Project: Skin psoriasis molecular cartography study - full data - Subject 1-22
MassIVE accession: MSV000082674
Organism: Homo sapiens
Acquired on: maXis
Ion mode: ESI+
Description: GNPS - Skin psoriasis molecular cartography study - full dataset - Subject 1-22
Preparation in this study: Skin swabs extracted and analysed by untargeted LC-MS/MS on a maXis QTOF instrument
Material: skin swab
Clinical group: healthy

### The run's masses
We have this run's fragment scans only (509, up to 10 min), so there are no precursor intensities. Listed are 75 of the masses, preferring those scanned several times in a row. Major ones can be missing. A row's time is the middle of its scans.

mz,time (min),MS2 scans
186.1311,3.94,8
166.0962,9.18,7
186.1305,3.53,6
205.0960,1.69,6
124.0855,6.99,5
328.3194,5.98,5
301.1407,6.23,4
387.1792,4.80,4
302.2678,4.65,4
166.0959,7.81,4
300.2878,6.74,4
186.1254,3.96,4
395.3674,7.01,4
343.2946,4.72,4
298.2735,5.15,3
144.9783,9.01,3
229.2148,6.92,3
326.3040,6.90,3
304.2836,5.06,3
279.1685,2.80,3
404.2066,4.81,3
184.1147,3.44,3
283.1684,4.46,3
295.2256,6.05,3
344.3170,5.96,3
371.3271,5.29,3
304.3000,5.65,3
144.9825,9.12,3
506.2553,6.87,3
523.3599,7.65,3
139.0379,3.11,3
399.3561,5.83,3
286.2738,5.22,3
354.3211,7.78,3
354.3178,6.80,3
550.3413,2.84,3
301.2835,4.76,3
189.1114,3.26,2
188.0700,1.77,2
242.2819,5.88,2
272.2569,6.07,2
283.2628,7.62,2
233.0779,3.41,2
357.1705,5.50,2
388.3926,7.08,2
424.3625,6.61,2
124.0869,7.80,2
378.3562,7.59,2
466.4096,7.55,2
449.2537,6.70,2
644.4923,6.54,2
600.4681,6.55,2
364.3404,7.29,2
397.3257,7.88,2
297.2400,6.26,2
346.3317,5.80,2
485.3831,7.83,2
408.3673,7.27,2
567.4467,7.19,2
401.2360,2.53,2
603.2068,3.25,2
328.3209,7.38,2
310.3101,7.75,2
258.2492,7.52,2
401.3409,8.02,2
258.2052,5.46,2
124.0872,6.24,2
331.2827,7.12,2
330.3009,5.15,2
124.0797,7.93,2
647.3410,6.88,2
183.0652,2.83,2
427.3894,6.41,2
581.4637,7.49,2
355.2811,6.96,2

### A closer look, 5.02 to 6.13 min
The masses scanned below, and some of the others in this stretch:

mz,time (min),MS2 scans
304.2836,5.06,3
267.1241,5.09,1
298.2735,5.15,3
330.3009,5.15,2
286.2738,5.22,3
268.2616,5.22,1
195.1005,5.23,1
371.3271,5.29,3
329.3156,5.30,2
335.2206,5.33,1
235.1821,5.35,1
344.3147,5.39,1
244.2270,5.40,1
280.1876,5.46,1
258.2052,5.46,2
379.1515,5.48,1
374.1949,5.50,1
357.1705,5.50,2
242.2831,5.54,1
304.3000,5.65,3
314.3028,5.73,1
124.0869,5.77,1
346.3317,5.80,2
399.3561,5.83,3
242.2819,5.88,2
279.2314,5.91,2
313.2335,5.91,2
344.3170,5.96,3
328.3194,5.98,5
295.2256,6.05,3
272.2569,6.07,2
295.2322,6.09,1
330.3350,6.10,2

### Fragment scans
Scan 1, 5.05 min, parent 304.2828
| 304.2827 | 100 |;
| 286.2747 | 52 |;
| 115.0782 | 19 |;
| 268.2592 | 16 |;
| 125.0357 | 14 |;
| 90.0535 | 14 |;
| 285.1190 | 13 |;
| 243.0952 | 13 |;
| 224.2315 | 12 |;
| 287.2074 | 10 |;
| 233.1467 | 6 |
Tentative composition C17H38NO3+. This scan alone may not settle the call.

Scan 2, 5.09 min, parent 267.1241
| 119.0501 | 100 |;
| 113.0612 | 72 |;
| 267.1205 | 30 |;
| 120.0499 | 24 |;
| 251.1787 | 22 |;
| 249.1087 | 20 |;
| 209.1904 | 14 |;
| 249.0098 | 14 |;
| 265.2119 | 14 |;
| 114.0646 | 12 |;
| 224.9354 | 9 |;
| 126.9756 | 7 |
The ion is C14H19O5+. This scan alone may not settle the call.

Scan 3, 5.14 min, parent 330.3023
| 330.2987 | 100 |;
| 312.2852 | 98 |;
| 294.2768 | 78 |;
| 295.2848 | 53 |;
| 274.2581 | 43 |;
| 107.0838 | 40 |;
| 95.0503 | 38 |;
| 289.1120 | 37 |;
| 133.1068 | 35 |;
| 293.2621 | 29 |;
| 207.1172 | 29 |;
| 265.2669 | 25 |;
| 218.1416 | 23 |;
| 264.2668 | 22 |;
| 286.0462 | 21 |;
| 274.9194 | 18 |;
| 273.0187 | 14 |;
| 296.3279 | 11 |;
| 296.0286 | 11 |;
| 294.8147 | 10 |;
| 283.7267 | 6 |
The ion is C19H40NO3+. This scan alone may not settle the call.

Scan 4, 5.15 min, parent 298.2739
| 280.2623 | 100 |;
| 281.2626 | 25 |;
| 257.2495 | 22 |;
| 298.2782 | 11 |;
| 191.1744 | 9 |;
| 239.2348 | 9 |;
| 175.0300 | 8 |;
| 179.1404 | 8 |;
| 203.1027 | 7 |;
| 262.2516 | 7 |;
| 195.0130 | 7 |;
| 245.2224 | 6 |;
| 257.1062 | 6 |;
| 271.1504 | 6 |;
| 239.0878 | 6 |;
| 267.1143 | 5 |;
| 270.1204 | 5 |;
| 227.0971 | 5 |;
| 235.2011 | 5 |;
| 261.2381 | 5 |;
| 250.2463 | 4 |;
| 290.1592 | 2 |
Ion C18H36NO2+, likely [M+H]+ of C18H35NO2; structure open.
Chance of each structure for C18H35NO2 [M+H]+:
- Cassine, CC(=O)CCCCCCCCCCC1CCC(O)C(C)N1 (14%)
- not listed (86%)
Annotated peaks:
- 262.2516 C18H32N+ loss of 2 H2O
- 280.2623 C18H34NO+ loss of H2O

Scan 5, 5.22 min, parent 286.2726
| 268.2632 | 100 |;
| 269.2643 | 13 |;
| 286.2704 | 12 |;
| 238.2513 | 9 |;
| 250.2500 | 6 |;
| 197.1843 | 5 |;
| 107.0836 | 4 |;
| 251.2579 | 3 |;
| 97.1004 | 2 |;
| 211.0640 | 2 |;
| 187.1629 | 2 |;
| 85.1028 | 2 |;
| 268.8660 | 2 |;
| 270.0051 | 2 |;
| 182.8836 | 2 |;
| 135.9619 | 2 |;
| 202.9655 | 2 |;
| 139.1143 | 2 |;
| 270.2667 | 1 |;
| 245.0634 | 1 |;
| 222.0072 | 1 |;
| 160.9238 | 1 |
Ion C17H36NO2+, likely [M+H]+ of C17H35NO2; structure open. This scan alone may not settle the call.
Annotated peaks:
- 238.2513 C16H32N+ loss of CH4O2
- 268.2632 C17H34NO+ loss of H2O
- 286.2704 C17H36NO2+ precursor

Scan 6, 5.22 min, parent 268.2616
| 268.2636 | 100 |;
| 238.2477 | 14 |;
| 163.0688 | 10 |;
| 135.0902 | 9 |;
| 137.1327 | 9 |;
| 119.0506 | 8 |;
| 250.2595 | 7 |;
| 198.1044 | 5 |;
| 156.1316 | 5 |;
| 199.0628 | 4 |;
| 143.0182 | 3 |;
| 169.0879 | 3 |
The ion is C17H34NO+. This scan alone may not settle the call.

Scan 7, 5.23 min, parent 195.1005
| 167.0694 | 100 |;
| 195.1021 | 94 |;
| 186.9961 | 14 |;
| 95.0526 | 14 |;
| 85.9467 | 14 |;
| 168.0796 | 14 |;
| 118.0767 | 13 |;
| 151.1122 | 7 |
Ion C11H15O3+, likely [M+H]+ of C11H14O3; structure open. This scan alone may not settle the call.
Chance of each structure for C11H14O3 [M+H]+:
- Butyl paraben, CCCCOC(=O)c1ccc(O)cc1 (34%)
- Ethyl 4-ethoxybenzoate, CCOC(=O)c1ccc(OCC)cc1 (11%)
- ethyl 3-oxobicyclo[2.2.2]oct-4-ene-2-carboxylate, CCOC(=O)C1C(=O)C2=CCC1CC2 (5%)
- not listed (50%)
Annotated peaks:
- 118.0767 C9H10+•
- 151.1122 C10H15O+ loss of CO2
- 167.0694 C9H11O3+ loss of C2H4
- 195.1021 C11H15O3+ precursor

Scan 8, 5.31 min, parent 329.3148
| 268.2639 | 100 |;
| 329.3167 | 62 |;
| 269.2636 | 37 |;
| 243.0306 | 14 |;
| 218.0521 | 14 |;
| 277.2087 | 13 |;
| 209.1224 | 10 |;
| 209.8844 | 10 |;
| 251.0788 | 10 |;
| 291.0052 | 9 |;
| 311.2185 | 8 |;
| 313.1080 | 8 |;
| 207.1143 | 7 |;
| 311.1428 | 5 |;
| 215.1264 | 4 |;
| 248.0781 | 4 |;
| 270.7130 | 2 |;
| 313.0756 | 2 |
Ion C19H41N2O2+, likely [M+H]+ of C19H40N2O2; structure open. This scan alone may not settle the call.
Chance of each structure for C19H40N2O2 [M+H]+:
- N,N-dimethyl-3-(tetradecanoylamino)propan-1-amine oxide, CCCCCCCCCCCCCC(=O)NCCC[N+](C)(C)[O-] (42%)
- not listed (58%)
Annotated peaks:
- 268.2639 C17H34NO+ loss of C2H7NO
- 329.3167 C19H41N2O2+ precursor

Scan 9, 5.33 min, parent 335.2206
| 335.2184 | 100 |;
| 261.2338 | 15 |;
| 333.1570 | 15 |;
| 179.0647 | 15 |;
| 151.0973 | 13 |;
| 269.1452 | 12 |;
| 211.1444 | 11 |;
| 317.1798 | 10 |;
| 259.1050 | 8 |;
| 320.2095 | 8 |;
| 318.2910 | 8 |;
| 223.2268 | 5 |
Tentative composition C20H31O4+. This scan alone may not settle the call.

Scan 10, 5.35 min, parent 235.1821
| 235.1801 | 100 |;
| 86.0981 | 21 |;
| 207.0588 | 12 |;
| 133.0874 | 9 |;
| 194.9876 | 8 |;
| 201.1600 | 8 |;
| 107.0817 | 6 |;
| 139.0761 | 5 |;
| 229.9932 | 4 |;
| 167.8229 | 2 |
Tentative composition C14H23N2O+. This scan alone may not settle the call.

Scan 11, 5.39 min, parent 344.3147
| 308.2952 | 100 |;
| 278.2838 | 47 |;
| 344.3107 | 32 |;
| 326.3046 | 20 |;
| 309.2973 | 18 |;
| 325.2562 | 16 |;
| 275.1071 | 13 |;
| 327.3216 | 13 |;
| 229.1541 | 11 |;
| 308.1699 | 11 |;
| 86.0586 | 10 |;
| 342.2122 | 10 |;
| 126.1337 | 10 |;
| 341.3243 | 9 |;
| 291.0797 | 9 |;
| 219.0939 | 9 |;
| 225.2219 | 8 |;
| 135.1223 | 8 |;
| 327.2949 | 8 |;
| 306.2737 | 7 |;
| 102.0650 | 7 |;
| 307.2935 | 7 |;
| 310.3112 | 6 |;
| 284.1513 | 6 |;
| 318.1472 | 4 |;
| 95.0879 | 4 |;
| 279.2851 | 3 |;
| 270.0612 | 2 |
A weak lead: Cer 20:0;O2, C20H41NO3, [M+H]+.
Annotated peaks:
- 225.2219 C15H29O+ loss of C5H13NO2
- 278.2838 C19H36N+
- 308.2952 C20H38NO+ loss of 2 H2O
- 326.3046 C20H40NO2+ loss of H2O

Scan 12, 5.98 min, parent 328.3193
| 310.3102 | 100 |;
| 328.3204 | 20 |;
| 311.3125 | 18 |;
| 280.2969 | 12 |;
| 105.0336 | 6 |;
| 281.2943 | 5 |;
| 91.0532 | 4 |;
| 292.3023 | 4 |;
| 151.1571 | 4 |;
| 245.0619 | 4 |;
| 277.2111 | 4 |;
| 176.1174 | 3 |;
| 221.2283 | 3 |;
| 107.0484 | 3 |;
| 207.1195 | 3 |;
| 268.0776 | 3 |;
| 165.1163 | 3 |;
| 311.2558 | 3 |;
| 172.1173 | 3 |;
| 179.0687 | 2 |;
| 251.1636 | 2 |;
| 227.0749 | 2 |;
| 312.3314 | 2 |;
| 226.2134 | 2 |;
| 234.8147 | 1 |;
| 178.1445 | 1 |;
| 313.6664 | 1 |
The ion is C20H42NO2+.
Chance of each structure for C20H41NO2 [M+H]+:
- N,N-Dimethylsphingosine, CCCCCCCCCCCCCC=CC(O)C(CO)N(C)C (14%)
- 2-(methylamino)nonadec-4-ene-1,3-diol, CCCCCCCCCCCCCCC=CC(O)C(CO)NC (4%)
- not listed (82%)
Annotated peaks:
- 91.0532 C7H7+
- 310.3102 C20H40NO+ loss of H2O
- 328.3204 C20H42NO2+ precursor

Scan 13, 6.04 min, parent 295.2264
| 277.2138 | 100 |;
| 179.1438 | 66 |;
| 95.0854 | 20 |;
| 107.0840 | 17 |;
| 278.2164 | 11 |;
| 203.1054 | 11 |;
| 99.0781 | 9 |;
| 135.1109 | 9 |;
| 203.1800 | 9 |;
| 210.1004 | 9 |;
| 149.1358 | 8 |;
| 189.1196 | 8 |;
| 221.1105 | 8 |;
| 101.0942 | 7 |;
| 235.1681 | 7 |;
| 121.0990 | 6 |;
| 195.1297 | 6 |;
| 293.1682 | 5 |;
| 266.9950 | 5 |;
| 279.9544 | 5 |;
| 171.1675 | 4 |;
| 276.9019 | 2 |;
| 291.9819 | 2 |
Ion C18H31O3+, likely [M+H]+ of C18H30O3; structure open.
Annotated peaks:
- 95.0854 C7H11+
- 179.1438 C12H19O+ loss of C6H12O2
- 203.1800 C15H23+ loss of C3H8O3
- 235.1681 C15H23O2+ loss of C3H8O
- 277.2138 C18H29O2+ loss of H2O

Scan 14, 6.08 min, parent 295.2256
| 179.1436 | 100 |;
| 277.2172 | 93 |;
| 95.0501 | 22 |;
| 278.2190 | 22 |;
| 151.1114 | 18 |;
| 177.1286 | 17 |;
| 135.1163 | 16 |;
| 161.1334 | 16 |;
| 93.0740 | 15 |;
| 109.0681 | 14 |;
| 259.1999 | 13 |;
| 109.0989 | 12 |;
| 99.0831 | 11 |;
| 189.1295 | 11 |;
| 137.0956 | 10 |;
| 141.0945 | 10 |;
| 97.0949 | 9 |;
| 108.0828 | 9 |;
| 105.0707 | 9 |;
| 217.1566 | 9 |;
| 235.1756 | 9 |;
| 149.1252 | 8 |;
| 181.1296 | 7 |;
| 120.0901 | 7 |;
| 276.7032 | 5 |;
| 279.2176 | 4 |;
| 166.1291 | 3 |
Ion C18H31O3+, likely [M+H]+ of C18H30O3; structure open.
Annotated peaks:
- 95.0501 C6H7O+
- 105.0707 C8H9+ loss of C10H22O3
- 135.1163 C10H15+ loss of C8H16O3
- 137.0956 C9H13O+ loss of C9H18O2
- 151.1114 C10H15O+ loss of C8H16O2
- 161.1334 C12H17+ loss of C6H14O3
- 177.1286 C12H17O+ loss of C6H14O2
- 179.1436 C12H19O+ loss of C6H12O2
- 277.2172 C18H29O2+ loss of H2O

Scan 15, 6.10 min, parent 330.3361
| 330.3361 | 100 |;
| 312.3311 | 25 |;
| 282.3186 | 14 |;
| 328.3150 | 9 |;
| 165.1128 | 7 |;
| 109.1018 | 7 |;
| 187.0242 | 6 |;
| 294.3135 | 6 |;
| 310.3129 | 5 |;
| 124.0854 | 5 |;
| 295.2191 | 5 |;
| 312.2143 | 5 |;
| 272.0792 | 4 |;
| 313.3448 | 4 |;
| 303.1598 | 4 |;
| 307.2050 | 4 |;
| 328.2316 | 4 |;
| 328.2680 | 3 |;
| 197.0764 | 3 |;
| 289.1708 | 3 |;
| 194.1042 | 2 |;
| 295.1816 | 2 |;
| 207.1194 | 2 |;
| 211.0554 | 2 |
Tentative composition C20H44NO2+.

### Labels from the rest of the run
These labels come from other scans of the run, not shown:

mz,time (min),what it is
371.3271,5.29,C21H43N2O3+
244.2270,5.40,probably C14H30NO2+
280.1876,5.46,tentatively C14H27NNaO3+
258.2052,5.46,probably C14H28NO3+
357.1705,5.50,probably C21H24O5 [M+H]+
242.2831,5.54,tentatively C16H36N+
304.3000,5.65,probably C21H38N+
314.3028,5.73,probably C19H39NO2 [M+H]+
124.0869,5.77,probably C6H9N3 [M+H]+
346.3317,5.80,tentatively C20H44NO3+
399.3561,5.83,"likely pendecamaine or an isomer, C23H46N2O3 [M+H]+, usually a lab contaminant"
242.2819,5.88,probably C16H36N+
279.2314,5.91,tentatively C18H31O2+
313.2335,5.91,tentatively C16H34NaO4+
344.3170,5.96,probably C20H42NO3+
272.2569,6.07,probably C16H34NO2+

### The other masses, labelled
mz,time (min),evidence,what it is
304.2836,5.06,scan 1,tentatively C17H38NO3+
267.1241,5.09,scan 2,probably C14H19O5+
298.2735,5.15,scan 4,probably C18H35NO2 [M+H]+
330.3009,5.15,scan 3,probably C19H40NO3+
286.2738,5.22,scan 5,probably C17H35NO2 [M+H]+
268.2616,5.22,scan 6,probably C17H34NO+
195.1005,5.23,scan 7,probably C11H14O3 [M+H]+
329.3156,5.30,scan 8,probably C19H40N2O2 [M+H]+
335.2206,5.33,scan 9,tentatively C20H31O4+
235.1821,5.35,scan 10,tentatively C14H23N2O+
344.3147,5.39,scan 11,"tentatively Cer 20:0;O2, C20H41NO3 [M+H]+"
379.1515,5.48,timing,probably [M+Na]+ of the molecule that gives 357.1705 (C21H24O5)
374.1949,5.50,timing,probably [M+NH4]+ of the molecule that gives 357.1705 (C21H24O5)
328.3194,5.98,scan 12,C20H42NO2+
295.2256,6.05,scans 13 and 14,probably C18H30O3 [M+H]+
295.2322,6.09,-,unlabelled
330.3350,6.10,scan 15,tentatively C20H44NO2+

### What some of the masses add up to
- At 5.50 min, 3 masses probably come from one molecule, C21H24O5: 357.1705 [M+H]+, 379.1515 [M+Na]+ and 374.1949 [M+NH4]+.